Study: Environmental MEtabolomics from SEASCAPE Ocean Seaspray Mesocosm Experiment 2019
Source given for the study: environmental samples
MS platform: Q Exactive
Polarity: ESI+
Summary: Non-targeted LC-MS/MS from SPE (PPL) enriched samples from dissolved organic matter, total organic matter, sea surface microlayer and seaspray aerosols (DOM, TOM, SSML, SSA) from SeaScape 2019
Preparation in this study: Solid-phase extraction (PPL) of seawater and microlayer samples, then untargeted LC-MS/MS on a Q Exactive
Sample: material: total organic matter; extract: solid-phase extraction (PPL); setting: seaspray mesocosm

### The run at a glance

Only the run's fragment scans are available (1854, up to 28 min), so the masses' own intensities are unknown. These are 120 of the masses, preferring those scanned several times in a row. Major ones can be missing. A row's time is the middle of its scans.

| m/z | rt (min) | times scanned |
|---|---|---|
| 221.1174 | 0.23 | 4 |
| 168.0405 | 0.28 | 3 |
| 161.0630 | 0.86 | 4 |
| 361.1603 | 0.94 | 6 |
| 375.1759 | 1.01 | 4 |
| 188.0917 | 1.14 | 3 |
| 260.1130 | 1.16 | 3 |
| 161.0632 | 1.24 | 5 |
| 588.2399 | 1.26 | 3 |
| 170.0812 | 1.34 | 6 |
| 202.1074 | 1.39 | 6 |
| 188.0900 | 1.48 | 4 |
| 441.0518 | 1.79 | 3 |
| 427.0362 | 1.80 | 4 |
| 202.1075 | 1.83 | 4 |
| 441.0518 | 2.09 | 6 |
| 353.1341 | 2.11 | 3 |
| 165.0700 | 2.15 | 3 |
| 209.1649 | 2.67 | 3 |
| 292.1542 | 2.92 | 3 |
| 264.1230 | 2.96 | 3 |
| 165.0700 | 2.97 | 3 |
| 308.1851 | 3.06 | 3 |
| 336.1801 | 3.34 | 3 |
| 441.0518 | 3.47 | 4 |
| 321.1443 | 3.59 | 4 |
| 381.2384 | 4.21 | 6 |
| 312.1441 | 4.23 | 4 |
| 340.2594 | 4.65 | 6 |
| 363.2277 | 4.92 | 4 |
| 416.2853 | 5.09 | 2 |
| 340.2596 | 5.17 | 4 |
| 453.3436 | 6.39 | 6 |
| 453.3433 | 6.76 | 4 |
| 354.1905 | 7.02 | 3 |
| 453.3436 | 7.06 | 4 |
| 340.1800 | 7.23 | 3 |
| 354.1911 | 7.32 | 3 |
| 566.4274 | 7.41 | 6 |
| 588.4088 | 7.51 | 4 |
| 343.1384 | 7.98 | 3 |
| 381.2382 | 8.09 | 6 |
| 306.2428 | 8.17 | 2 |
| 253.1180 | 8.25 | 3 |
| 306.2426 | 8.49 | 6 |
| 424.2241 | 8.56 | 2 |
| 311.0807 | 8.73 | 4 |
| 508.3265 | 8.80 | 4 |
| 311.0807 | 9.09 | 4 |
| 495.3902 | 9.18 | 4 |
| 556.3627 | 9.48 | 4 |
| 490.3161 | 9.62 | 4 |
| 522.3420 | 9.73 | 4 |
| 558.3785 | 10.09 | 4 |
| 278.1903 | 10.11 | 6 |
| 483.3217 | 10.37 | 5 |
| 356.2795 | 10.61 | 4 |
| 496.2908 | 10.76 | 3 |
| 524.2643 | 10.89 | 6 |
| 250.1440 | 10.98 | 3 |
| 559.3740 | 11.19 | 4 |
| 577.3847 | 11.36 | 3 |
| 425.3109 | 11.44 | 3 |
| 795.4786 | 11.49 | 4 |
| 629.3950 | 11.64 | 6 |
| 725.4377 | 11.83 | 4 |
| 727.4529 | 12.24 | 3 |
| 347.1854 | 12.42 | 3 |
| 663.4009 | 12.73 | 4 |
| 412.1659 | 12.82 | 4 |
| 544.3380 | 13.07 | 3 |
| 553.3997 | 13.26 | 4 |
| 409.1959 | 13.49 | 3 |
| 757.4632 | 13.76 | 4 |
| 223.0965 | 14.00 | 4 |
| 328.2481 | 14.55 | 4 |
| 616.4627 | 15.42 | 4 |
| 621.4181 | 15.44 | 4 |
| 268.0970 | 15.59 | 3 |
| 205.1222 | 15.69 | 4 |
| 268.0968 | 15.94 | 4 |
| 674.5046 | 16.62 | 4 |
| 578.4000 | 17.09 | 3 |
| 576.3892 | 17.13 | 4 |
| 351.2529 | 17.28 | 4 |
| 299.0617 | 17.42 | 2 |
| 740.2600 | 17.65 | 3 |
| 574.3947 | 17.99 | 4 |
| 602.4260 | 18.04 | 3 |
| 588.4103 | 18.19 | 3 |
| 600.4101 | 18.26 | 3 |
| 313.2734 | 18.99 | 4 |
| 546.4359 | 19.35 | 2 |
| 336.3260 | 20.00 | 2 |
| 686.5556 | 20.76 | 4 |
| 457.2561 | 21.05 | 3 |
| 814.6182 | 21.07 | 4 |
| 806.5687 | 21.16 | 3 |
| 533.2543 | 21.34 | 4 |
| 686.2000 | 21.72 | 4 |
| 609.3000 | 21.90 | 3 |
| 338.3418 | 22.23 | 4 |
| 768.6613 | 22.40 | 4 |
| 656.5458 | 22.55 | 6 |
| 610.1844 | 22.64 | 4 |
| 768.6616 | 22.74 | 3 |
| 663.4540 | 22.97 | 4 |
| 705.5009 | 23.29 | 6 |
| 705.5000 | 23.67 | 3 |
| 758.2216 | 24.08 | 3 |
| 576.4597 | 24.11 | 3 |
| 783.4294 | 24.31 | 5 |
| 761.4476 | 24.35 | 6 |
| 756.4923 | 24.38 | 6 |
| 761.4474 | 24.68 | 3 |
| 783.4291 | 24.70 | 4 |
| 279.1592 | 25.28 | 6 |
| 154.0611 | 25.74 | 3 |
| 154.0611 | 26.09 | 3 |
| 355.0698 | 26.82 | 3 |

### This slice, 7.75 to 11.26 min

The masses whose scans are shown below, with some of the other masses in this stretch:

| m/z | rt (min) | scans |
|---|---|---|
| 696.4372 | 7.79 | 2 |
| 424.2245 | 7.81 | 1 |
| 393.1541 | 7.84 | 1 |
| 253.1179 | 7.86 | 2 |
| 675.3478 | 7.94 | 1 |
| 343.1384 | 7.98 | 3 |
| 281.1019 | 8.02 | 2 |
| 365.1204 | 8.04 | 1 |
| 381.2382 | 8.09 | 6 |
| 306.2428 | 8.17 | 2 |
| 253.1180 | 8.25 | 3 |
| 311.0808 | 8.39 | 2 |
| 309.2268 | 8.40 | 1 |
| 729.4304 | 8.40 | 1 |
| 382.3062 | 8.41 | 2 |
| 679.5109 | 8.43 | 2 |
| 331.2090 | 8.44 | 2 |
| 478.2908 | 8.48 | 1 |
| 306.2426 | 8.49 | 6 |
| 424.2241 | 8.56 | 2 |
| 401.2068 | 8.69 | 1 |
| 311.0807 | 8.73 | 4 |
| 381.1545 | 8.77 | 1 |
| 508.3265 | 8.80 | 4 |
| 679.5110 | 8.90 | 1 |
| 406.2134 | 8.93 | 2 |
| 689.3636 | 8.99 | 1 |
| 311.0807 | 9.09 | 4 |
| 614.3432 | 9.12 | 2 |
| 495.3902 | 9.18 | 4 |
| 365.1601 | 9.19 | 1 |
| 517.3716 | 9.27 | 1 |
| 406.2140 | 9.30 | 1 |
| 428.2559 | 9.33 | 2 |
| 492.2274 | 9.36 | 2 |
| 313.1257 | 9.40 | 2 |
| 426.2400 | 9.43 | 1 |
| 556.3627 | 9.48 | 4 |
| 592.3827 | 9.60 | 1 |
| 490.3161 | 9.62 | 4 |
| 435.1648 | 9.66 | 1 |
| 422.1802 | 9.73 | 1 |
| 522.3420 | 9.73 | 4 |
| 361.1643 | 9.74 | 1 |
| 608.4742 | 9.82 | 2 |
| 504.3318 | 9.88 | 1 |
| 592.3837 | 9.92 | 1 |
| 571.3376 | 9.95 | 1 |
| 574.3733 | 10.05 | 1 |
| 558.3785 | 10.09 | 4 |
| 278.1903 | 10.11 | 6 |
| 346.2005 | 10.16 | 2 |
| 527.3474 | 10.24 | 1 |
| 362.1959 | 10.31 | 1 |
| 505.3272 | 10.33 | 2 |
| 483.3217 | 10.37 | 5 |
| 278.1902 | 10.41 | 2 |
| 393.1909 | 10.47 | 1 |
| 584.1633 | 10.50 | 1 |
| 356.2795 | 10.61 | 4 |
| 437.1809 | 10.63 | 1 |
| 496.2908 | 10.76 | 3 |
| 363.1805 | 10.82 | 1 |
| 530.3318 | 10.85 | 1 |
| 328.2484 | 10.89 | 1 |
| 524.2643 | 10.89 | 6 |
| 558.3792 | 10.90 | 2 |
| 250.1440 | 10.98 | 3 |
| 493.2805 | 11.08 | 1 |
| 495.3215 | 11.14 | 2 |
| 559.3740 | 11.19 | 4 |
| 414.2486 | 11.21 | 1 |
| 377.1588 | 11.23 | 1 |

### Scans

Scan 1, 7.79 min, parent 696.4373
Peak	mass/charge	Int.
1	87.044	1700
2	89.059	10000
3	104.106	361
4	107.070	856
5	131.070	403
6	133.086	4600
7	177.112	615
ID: Likely HO-PEG15-OH, OCCOCCOCCOCCOCCOCCOCCOCCOCCOCCOCCOCCOCCOCCOCCO (C30H62O16, [M+NH4]+). Confidence 0.89. Class: Organooxygen compounds.
Annotated peaks: 87.044: C4H7O2+ | 89.059: C4H9O2+ (piece *CCOCCO) | 107.070: C4H11O3+ (piece *OCCOCCO) | 131.070: C6H11O3+ | 133.086: C6H13O3+ (piece *CCOCCOCCO) | 177.112: C8H17O4+ (piece *CCOCCOCCOCCO)
Ranked candidates for C30H62O16 [M+NH4]+: HO-PEG15-OH, OCCOCCOCCOCCOCCOCCOCCOCCOCCOCCOCCOCCOCCOCCOCCO: 0.89 | other: 0.11

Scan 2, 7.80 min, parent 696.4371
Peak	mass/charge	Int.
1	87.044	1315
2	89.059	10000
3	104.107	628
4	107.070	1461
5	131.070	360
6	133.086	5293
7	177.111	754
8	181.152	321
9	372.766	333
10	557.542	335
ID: Likely HO-PEG15-OH, OCCOCCOCCOCCOCCOCCOCCOCCOCCOCCOCCOCCOCCOCCOCCO (C30H62O16, [M+NH4]+). Confidence 0.86.
Annotated peaks: 87.044: C4H7O2+ | 89.059: C4H9O2+ (piece *CCOCCO) | 107.070: C4H11O3+ (piece *OCCOCCO) | 133.086: C6H13O3+ (piece *CCOCCOCCO) | 177.111: C8H17O4+ (piece *CCOCCOCCOCCO)
Ranked candidates for C30H62O16 [M+NH4]+: HO-PEG15-OH, OCCOCCOCCOCCOCCOCCOCCOCCOCCOCCOCCOCCOCCOCCOCCO: 0.86 | other: 0.14

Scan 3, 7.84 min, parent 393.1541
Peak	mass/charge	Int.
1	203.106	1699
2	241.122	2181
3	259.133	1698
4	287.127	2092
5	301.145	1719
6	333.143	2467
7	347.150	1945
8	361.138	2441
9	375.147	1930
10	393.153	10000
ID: Best ion formula, uncertain: C20H25O8+. Confidence 0.83.
Annotated peaks: 203.106: C13H15O2+ | 241.122: C16H17O2+ | 259.133: C16H19O3+ | 287.127: C17H19O4+ | 393.153: C20H25O8+ (precursor)

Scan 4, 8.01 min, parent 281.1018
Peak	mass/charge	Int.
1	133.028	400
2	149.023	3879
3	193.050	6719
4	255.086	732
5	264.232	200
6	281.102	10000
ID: Best ion formula, uncertain: C14H17O6+. Confidence 0.64.
Annotated peaks: 133.028: C8H5O2+ | 149.023: C8H5O3+ | 193.050: C10H9O4+ | 255.086: C12H15O6+ | 281.102: C14H17O6+ (precursor)
Ranked candidates for C14H16O6 [M+H]+: O=C1OCCOCCOCCOC(=O)c2cccc1c2: 0.26 | O=C1OCCOCCOCCOC(=O)c2ccccc21 (in silico): 0.03 | other: 0.71

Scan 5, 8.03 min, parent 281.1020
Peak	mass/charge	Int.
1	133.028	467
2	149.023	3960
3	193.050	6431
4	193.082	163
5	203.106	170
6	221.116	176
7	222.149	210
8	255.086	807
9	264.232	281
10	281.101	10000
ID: Best ion formula, uncertain: C14H17O6+. Confidence 0.64.
Annotated peaks: 133.028: C8H5O2+ | 149.023: C8H5O3+ | 193.050: C10H9O4+ | 255.086: C12H15O6+ | 281.101: C14H17O6+ (precursor)
Ranked candidates for C14H16O6 [M+H]+: O=C1OCCOCCOCCOC(=O)c2cccc1c2: 0.26 | O=C1OCCOCCOCCOC(=O)c2ccccc21 (in silico): 0.03 | other: 0.71

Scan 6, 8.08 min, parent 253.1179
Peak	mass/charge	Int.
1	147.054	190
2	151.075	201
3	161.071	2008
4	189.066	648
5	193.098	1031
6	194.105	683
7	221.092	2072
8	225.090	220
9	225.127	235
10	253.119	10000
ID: Ion C12H17N2O4+, likely [M+H]+ of C12H16N2O4; structure open. Confidence 0.76.
Annotated peaks: 147.054: C8H7N2O+ | 151.075: C9H11O2+ | 161.071: C9H9N2O+ | 189.066: C10H9N2O2+ | 193.098: C10H13N2O2+ | 194.105: C10H14N2O2+• | 221.092: C11H13N2O3+ | 253.119: C12H17N2O4+ (precursor)
Ranked candidates for C12H16N2O4 [M+H]+: methyl 3-[5-(3-methoxy-3-oxopropyl)pyrazin-2-yl]propanoate, COC(=O)CCc1cnc(CCC(=O)OC)cn1: 0.11 | COC(=O)Nc1cc(C)c(NC(=O)OC)cc1C (in silico): 0.03 | other: 0.86

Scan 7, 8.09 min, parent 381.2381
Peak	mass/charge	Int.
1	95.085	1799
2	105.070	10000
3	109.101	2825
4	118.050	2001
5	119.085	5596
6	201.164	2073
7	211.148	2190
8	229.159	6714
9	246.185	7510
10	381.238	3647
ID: Formula candidates: C20H33N2O5+ 0.75. The first would be C20H32N2O5 as [M+H]+. Assuming C20H33N2O5+: fragment formulas: 246.185 C16H24NO+, 229.159 C16H21O+, 201.164 C15H21+, 119.085 C9H11+, 118.050 C4H8NO3+, 109.101 C8H13+, 105.070 C8H9+, 95.085 C7H11+.

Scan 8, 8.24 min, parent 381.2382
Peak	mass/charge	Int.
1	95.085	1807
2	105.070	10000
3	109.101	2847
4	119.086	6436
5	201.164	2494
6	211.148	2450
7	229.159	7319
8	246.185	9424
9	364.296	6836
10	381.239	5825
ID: Formula candidates: C20H33N2O5+ 0.88. The first would be C20H32N2O5 as [M+H]+. Assuming C20H33N2O5+: fragments: 246.185 C16H24NO+, 229.159 C16H21O+, 201.164 C15H21+, 119.086 C9H11+, 109.101 C8H13+, 105.070 C8H9+, 95.085 C7H11+.

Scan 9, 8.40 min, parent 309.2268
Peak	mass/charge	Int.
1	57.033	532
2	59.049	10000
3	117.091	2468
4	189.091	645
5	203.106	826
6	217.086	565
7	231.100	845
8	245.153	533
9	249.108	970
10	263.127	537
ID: Ion C15H33O6+, likely [M+H]+ of C15H32O6; structure open. Confidence 0.89.
Annotated peaks: 57.033: C3H5O+ | 59.049: C3H7O+ | 117.091: C6H13O2+
Ranked candidates for C15H32O6 [M+H]+: PPG (5), CC(O)COC(C)COC(C)COC(C)COC(C)CO: 0.24 | other: 0.76

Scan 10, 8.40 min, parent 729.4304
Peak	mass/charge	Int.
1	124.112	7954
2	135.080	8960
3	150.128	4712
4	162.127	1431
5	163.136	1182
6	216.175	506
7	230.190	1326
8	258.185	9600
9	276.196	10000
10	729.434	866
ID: Best ion formula, uncertain: C40H61N2O10+. Confidence 0.56.
Annotated peaks: 124.112: C8H14N+ | 135.080: C9H11O+ | 150.128: C10H16N+ | 162.127: C11H16N+ | 163.136: C11H17N+• | 216.175: C15H22N+ | 230.190: C16H24N+ | 258.185: C17H24NO+ | 276.196: C17H26NO2+ | 729.434: C40H61N2O10+ (precursor)

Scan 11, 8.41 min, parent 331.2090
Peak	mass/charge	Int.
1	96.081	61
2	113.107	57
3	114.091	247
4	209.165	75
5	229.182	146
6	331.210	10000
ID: Elutes with scan 9, and together they fit one molecule, C15H32O6, as [M+H]+ there and [M+Na]+ here. That would make the ion C15H32NaO6+.

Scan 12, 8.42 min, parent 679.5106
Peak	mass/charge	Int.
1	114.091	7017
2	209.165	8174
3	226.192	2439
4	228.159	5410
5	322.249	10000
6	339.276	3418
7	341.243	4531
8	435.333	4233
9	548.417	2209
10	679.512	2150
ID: Best ion formula, uncertain: C36H67N6O6+. This scan alone may not settle the call. Confidence 0.79.
Annotated peaks: 114.091: C6H12NO+ | 209.165: C12H21N2O+ | 226.192: C12H24N3O+ | 228.159: C12H22NO3+ | 322.249: C18H32N3O2+ | 339.276: C18H35N4O2+ | 341.243: C18H33N2O4+ | 435.333: C24H43N4O3+ | 548.417: C30H54N5O4+ | 679.512: C36H67N6O6+ (precursor)

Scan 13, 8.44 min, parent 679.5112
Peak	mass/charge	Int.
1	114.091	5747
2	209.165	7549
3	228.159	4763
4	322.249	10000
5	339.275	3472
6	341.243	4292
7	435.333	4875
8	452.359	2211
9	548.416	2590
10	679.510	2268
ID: Best ion formula, uncertain: C36H67N6O6+. This scan alone may not settle the call. Confidence 0.79.
Annotated peaks: 114.091: C6H12NO+ | 209.165: C12H21N2O+ | 228.159: C12H22NO3+ | 322.249: C18H32N3O2+ | 339.275: C18H35N4O2+ | 341.243: C18H33N2O4+ | 435.333: C24H43N4O3+ | 452.359: C24H46N5O3+ | 548.416: C30H54N5O4+ | 679.510: C36H67N6O6+ (precursor)

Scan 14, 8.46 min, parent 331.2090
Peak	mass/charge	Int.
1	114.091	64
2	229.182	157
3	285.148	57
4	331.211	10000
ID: Appears at about the same time as scan 9, and together they fit one molecule, C15H32O6, as [M+H]+ there and [M+Na]+ here. The ion is then C15H32NaO6+.

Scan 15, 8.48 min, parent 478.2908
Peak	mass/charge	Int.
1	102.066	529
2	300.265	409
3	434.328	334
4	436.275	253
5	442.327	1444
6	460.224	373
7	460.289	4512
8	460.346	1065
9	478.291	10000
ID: Best ion formula, uncertain: C25H40N3O6+. This scan alone may not settle the call.

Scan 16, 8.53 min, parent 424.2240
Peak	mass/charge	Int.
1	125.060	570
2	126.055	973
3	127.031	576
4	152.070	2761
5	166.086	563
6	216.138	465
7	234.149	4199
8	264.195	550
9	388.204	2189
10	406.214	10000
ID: Ion C23H35ClNO4+, likely [M+H]+ of C23H34ClNO4; structure open. Confidence 0.90.
Annotated peaks: 125.060: C7H9O2+ | 126.055: C6H8NO2+ | 127.031: C7H8Cl+ | 152.070: C8H10NO2+ | 166.086: C9H12NO2+ | 216.138: C14H18NO+ | 234.149: C14H20NO2+ | 264.195: C16H26NO2+ | 388.204: C23H31ClNO2+ | 406.214: C23H33ClNO3+

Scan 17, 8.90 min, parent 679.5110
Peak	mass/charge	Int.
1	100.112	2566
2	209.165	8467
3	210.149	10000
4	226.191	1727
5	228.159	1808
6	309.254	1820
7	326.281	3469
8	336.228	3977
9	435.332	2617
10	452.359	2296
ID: Ion C36H67N6O6+, likely [M+H]+ of C36H66N6O6; structure open. Confidence 0.85. Class: Lactams.
Annotated peaks: 100.112: C6H14N+ | 209.165: C12H21N2O+ | 210.149: C12H20NO2+ | 226.191: C12H24N3O+ | 228.159: C12H22NO3+ | 309.254: C18H33N2O2+ | 326.281: C18H36N3O2+ | 336.228: C18H30N3O3+ | 435.332: C24H43N4O3+ | 452.359: C24H46N5O3+
Ranked candidates for C36H66N6O6 [M+H]+: O=C1CCCCC(=O)NCCCCCCNC(=O)CCCCC(=O)NCCCCCCNC(=O)CCCCC(=O)NCCCCCCN1: 0.49 | CC(C)CC1CNC(=O)CCCCC(=O)NCC(CC(C)C)NC(=O)CCCCC(=O)NC(CC(C)C)CNC(=O)CCCCC(=O)N1 (in silico): 0.04 | other: 0.47

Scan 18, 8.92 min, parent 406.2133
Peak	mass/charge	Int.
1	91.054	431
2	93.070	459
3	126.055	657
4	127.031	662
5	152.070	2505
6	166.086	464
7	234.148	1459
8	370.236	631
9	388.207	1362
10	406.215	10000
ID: Neutral losses: HCl to 370.236. Low-mass fragments fit 152.070 C8H10NO2+, 126.055 C6H8NO2+, 93.070 C7H9+, 91.054 C7H7+.

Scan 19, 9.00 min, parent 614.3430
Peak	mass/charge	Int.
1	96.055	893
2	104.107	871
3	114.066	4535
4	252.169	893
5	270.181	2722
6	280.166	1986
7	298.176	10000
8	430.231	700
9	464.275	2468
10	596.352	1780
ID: Formula candidates: C33H48N3O8+ 0.24. Low-mass fragments fit 114.066 C4H8N3O+, 104.107 C5H14NO+, 96.055 C4H6N3+.

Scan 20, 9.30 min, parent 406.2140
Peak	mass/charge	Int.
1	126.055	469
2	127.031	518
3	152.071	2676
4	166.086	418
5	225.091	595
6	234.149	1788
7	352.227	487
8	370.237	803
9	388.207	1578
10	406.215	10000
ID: Neutral losses: HCl to 370.237. Low-mass fragments fit 166.086 C9H12NO2+, 152.071 C8H10NO2+, 126.055 C6H8NO2+.

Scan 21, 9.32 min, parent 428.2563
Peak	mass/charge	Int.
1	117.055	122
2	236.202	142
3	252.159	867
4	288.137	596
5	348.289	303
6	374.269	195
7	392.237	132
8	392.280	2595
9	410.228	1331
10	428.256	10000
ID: Neutral losses: HCl to 392.280, HPO3 to 348.289.

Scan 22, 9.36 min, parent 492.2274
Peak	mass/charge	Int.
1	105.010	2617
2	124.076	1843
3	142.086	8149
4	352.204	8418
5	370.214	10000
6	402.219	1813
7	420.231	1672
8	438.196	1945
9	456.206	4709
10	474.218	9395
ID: Formula candidates: C24H40Cl2NO5+ 0.10. Neutral losses: H2O to 474.218, 2 H2O to 456.206, 3 H2O to 438.196. Low-mass fragments fit 142.086 C7H12NO2+, 124.076 C7H10NO+.

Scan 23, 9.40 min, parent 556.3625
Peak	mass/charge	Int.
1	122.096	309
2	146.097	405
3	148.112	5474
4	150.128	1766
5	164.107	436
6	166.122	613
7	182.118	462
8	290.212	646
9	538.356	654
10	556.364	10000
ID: Formula only (level 4): ion C33H50NO6+; adduct uncertain.
Annotated peaks: 122.096: C8H12N+ | 146.097: C10H12N+ | 148.112: C10H14N+ | 150.128: C10H16N+ | 164.107: C10H14NO+ | 166.122: C10H16NO+ | 182.118: C10H16NO2+ | 290.212: C18H28NO2+ | 556.364: C33H50NO6+ (precursor)

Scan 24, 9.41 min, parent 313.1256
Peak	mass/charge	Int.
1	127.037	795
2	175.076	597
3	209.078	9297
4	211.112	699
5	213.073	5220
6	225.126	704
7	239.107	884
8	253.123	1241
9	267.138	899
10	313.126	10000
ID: Best ion formula, uncertain: C13H22NaO7+. This spectrum alone may not be enough to confirm it. Confidence 0.79.
Annotated peaks: 127.037: C4H8NaO3+ | 175.076: C11H11O2+ | 209.078: C9H14NaO4+ | 213.073: C8H14NaO5+ | 313.126: C13H22NaO7+ (precursor)

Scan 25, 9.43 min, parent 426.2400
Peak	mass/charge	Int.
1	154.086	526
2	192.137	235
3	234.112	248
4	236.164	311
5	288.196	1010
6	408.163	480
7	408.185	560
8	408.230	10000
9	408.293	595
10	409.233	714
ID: Tentatively CC(=CCC1CCCC2(CCCC2C(C)C=CC(O)C=C(Cl)CCO)N1)C(=O)O (C23H36ClNO4, [M+H]+). Confidence 0.52.
Annotated peaks: 154.086: C8H12NO2+ | 288.196: C18H26NO2+ | 408.230: C23H35ClNO3+
Ranked candidates for C23H36ClNO4 [M+H]+: CC(=CCC1CCCC2(CCCC2C(C)C=CC(O)C=C(Cl)CCO)N1)C(=O)O: 0.52 | other: 0.48

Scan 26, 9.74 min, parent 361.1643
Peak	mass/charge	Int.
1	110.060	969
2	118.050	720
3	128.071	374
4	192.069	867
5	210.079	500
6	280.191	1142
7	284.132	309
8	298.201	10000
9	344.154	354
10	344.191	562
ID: Best ion formula, uncertain: C20H25O6+. This ion alone may not settle the call. Much of the strong signal is not assigned to this ion.

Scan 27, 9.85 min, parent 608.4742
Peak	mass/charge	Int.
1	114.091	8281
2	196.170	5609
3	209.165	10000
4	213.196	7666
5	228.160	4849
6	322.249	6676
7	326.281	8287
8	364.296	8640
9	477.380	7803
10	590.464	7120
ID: Ion C33H62N5O5+, likely [M+H]+ of C33H61N5O5; structure open. Confidence 0.74. Class: Lactams.
Annotated peaks: 114.091: C6H12NO+ | 196.170: C12H22NO+ | 209.165: C12H21N2O+ | 213.196: C12H25N2O+ | 228.160: C12H22NO3+ | 322.249: C18H32N3O2+ | 326.281: C18H36N3O2+ | 364.296: C21H38N3O2+ | 477.380: C27H49N4O3+ | 590.464: C33H60N5O4+

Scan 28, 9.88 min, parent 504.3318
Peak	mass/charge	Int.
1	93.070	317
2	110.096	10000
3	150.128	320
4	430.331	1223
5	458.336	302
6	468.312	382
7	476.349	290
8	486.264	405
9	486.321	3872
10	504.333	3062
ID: Composition C29H46NO6+; not identified further. Confidence 0.99.
Annotated peaks: 110.096: C7H12N+ | 430.331: C27H44NO3+ | 486.321: C29H44NO5+ | 504.333: C29H46NO6+ (precursor)

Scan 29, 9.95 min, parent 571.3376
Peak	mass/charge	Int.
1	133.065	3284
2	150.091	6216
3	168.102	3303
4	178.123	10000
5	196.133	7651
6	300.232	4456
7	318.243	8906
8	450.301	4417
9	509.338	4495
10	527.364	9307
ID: Ion C32H47N2O7+, likely [M+H]+ of C32H46N2O7; structure open. This scan alone may not settle the call. Confidence 0.84.
Annotated peaks: 133.065: C9H9O+ | 150.091: C9H12NO+ | 168.102: C9H14NO2+ | 178.123: C11H16NO+ | 196.133: C11H18NO2+ | 300.232: C20H30NO+ | 318.243: C20H32NO2+ | 450.301: C29H40NO3+ | 509.338: C31H45N2O4+

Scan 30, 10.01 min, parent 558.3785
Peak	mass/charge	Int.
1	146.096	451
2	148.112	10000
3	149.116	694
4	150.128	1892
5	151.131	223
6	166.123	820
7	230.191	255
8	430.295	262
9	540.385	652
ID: Best ion formula, uncertain: C33H52NO6+. This ion alone may not settle the call. Confidence 0.82.
Annotated peaks: 146.096: C10H12N+ | 148.112: C10H14N+ | 150.128: C10H16N+ | 166.123: C10H16NO+

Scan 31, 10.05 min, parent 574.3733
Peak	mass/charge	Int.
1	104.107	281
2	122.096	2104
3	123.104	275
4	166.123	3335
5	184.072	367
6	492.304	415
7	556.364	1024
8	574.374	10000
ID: Best formula C33H51NO7 as [M+H]+; not identified further.
Annotated peaks: 104.107: C5H14NO+ | 122.096: C8H12N+ | 166.123: C10H16NO+ | 556.364: C33H50NO6+ | 574.374: C33H52NO7+ (precursor)

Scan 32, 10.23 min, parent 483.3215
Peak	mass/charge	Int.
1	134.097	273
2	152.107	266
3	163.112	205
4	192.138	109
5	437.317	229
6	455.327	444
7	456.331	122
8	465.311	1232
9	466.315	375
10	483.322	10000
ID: Composition C29H43N2O4+; not identified further. Confidence 0.99.
Annotated peaks: 134.097: C9H12N+ | 152.107: C9H14NO+ | 163.112: C11H15O+ | 192.138: C12H18NO+ | 437.317: C28H41N2O2+ | 455.327: C28H43N2O3+ | 465.311: C29H41N2O3+ | 483.322: C29H43N2O4+ (precursor)

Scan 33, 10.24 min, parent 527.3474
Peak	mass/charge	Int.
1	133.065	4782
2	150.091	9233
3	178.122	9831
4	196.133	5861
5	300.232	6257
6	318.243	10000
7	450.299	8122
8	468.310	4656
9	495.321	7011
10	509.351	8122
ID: Composition C31H47N2O5+; not identified further. Confidence 0.98.
Annotated peaks: 133.065: C9H9O+ | 150.091: C9H12NO+ | 178.122: C11H16NO+ | 196.133: C11H18NO2+ | 300.232: C20H30NO+ | 318.243: C20H32NO2+ | 450.299: C29H40NO3+ | 468.310: C29H42NO4+ | 495.321: C30H43N2O4+

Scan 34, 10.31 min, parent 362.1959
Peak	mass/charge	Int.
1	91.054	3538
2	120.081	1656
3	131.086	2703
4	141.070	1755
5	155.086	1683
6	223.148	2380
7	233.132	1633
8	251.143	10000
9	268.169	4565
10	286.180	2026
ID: Composition C20H28NO5+; not identified further. Confidence 1.00.
Annotated peaks: 91.054: C7H7+ | 120.081: C8H10N+ | 131.086: C10H11+ | 141.070: C11H9+ | 155.086: C12H11+ | 223.148: C17H19+ | 233.132: C18H17+ | 251.143: C18H19O+ | 268.169: C18H22NO+ | 286.180: C18H24NO2+

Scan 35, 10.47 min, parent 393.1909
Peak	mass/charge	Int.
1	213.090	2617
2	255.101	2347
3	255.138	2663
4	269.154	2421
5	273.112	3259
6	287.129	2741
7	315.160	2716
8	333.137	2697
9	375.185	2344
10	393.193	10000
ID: Ion C21H29O7+, likely [M+H]+ of C21H28O7; structure open. Confidence 0.92.
Annotated peaks: 213.090: C14H13O2+ | 255.138: C17H19O2+ | 269.154: C18H21O2+ | 273.112: C16H17O4+ | 393.193: C21H29O7+ (precursor)

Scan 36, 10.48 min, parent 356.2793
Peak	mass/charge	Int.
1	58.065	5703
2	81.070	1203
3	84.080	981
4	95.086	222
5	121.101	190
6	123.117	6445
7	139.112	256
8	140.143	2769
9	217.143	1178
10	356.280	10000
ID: Ion C20H38NO4+, likely [M+H]+ of C20H37NO4; structure open. Confidence 0.98. Class: Fatty Acyls.
Annotated peaks: 58.065: C3H8N+ | 81.070: C6H9+ | 84.080: C5H10N+ | 123.117: C9H15+ | 140.143: C9H18N+ | 217.143: C11H21O4+ | 356.280: C20H38NO4+ (precursor)
Ranked candidates for C20H37NO4 [M+H]+: COC(=O)CCCCCCCCC(=O)OC1CC(C)(C)NC(C)(C)C1 (in silico): 0.11 | CCC(C)(CC(C)(C)C(=O)OC)C(=O)OC1CC(C)(C)NC(C)(C)C1: 0.03 | other: 0.86

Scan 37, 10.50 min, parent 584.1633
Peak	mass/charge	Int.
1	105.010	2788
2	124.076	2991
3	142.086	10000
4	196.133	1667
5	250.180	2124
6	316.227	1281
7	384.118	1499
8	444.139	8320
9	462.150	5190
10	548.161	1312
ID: Formula candidates: C26H36NO8P2S+ 0.09. Low-mass fragments fit 142.086 C7H12NO2+, 124.076 C7H10NO+.

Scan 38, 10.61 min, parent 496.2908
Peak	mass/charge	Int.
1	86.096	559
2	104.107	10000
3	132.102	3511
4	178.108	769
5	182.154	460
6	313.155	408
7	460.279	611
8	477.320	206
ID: Low-mass fragments fit 132.102 C6H14NO2+, 104.107 C5H14NO+, 86.096 C5H12N+.

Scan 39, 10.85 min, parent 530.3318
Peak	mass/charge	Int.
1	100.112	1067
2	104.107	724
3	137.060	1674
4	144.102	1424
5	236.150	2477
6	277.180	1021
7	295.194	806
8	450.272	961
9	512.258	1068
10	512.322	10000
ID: C27H48NO9+ fits the precursor's mass; [M+H]+ of C27H47NO9. Structure not assigned.
Annotated peaks: 100.112: C6H14N+ | 104.107: C5H14NO+ | 137.060: C8H9O2+ | 144.102: C7H14NO2+ | 236.150: C10H22NO5+ | 277.180: C17H25O3+ | 512.322: C27H46NO8+

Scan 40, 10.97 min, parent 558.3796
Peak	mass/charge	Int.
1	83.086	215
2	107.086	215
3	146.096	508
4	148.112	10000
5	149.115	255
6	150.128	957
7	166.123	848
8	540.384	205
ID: Formula candidates: C33H52NO6+ 0.51. Assuming C33H52NO6+: assigned product ions: 166.123 C10H16NO+, 150.128 C10H16N+, 148.112 C10H14N+, 146.096 C10H12N+.

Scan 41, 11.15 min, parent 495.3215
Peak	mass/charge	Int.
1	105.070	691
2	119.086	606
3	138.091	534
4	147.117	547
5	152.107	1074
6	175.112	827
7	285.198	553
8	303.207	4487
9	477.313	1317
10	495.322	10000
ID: Composition C30H43N2O4+; not identified further. Confidence 0.97.
Annotated peaks: 105.070: C8H9+ | 119.086: C9H11+ | 138.091: C8H12NO+ | 147.117: C11H15+ | 152.107: C9H14NO+ | 175.112: C12H15O+ | 303.207: C18H27N2O2+ | 495.322: C30H43N2O4+ (precursor)

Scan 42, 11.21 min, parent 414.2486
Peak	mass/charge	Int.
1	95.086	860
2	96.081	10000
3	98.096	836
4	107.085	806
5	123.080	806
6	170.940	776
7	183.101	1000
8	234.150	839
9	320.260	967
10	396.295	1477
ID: Best ion formula, uncertain: C21H36NO7+. Confidence 0.59.
Annotated peaks: 95.086: C7H11+ | 96.081: C6H10N+ | 98.096: C6H12N+ | 107.085: C8H11+ | 123.080: C8H11O+ | 183.101: C10H15O3+

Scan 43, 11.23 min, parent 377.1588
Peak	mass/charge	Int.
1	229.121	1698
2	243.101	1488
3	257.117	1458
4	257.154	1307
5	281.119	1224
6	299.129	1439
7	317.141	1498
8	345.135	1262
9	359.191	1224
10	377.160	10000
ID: Best ion formula, uncertain: C20H25O7+. Confidence 0.57.
Annotated peaks: 229.121: C15H17O2+ | 243.101: C15H15O3+ | 257.117: C16H17O3+ | 257.154: C17H21O2+ | 377.160: C20H25O7+ (precursor)

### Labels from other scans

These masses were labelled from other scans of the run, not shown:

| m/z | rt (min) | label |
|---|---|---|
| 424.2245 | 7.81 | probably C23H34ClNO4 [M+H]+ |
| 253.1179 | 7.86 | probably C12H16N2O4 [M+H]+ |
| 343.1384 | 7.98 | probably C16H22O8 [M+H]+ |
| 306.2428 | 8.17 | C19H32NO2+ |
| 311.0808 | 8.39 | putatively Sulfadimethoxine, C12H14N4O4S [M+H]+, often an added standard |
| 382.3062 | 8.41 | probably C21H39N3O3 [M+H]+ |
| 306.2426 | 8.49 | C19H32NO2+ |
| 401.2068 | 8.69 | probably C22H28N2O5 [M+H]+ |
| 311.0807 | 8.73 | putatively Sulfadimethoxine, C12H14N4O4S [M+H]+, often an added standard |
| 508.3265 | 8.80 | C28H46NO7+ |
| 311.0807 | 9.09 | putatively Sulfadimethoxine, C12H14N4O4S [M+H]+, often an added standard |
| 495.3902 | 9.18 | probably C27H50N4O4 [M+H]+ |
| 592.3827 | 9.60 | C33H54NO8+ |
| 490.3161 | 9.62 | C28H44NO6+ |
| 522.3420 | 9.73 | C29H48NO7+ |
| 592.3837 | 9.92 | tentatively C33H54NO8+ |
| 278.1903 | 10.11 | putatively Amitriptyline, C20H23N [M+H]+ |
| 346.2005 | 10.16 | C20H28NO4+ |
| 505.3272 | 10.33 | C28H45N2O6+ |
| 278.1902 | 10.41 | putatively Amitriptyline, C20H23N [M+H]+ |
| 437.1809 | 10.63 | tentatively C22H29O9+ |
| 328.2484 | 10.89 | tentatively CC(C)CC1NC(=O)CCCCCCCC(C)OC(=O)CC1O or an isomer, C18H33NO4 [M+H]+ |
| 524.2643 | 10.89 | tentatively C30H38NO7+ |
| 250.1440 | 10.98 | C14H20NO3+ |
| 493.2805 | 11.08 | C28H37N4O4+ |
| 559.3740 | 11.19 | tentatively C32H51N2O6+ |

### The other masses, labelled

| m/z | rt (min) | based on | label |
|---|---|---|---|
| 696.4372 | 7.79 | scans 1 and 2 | likely HO-PEG15-OH, C30H62O16 [M+NH4]+, usually a lab contaminant |
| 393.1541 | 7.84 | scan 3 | tentatively C20H25O8+ |
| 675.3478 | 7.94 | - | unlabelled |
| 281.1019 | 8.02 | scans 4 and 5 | tentatively C14H17O6+ |
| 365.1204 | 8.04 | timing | probably [M+Na]+ of the molecule that gives 343.1384 (C16H22O8) |
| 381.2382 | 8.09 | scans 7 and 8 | unlabelled |
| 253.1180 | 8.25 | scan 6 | probably C12H16N2O4 [M+H]+ |
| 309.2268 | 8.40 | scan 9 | probably C15H32O6 [M+H]+ |
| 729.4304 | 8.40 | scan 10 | tentatively C40H61N2O10+ |
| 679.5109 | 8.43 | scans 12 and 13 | tentatively C36H67N6O6+ |
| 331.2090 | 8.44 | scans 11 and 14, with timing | probably [M+Na]+ of the molecule that gives 309.2268 (C15H32O6) |
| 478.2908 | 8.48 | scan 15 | tentatively C25H40N3O6+ |
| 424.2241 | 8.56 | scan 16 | probably C23H34ClNO4 [M+H]+ |
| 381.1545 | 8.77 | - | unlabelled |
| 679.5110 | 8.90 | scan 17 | probably C36H66N6O6 [M+H]+ |
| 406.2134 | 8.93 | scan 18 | unlabelled |
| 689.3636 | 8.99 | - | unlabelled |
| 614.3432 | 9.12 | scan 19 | unlabelled |
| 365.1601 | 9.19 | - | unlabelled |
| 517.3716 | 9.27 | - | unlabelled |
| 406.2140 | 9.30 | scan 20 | unlabelled |
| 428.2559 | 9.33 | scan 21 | unlabelled |
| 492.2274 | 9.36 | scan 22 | unlabelled |
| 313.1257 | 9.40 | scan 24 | tentatively C13H22NaO7+ |
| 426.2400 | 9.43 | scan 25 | tentatively CC(=CCC1CCCC2(CCCC2C(C)C=CC(O)C=C(Cl)CCO)N1)C(=O)O, C23H36ClNO4 [M+H]+ |
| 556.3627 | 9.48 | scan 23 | C33H50NO6+ |
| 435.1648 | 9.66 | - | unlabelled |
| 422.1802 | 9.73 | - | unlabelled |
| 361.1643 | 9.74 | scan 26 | tentatively C20H25O6+ (the spectrum may be mixed) |
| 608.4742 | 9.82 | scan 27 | probably C33H61N5O5 [M+H]+ |
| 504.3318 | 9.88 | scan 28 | C29H46NO6+ |
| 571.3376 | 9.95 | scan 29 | probably C32H46N2O7 [M+H]+ |
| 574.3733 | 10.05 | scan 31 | probably C33H51NO7 [M+H]+ |
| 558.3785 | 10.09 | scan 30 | tentatively C33H52NO6+ |
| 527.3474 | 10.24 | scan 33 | C31H47N2O5+ |
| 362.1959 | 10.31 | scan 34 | C20H28NO5+ |
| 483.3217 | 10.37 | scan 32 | C29H43N2O4+ |
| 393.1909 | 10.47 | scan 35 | probably C21H28O7 [M+H]+ |
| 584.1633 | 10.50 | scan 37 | unlabelled |
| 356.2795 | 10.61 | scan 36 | probably C20H37NO4 [M+H]+ |
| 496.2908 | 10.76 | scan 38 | unlabelled |
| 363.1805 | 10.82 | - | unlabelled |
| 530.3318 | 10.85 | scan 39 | probably C27H47NO9 [M+H]+ |
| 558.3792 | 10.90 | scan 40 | unlabelled |
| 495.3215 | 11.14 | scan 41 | C30H43N2O4+ |
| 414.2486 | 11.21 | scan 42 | tentatively C21H36NO7+ |
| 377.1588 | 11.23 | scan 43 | tentatively C20H25O7+ |

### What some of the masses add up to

- At 7.98 min, 2 masses probably come from one molecule, C16H22O8: 343.1384 [M+H]+ and 365.1204 [M+Na]+.
- At 8.40 min, 2 masses probably come from one molecule, C15H32O6: 309.2268 [M+H]+ and 331.2090 [M+Na]+.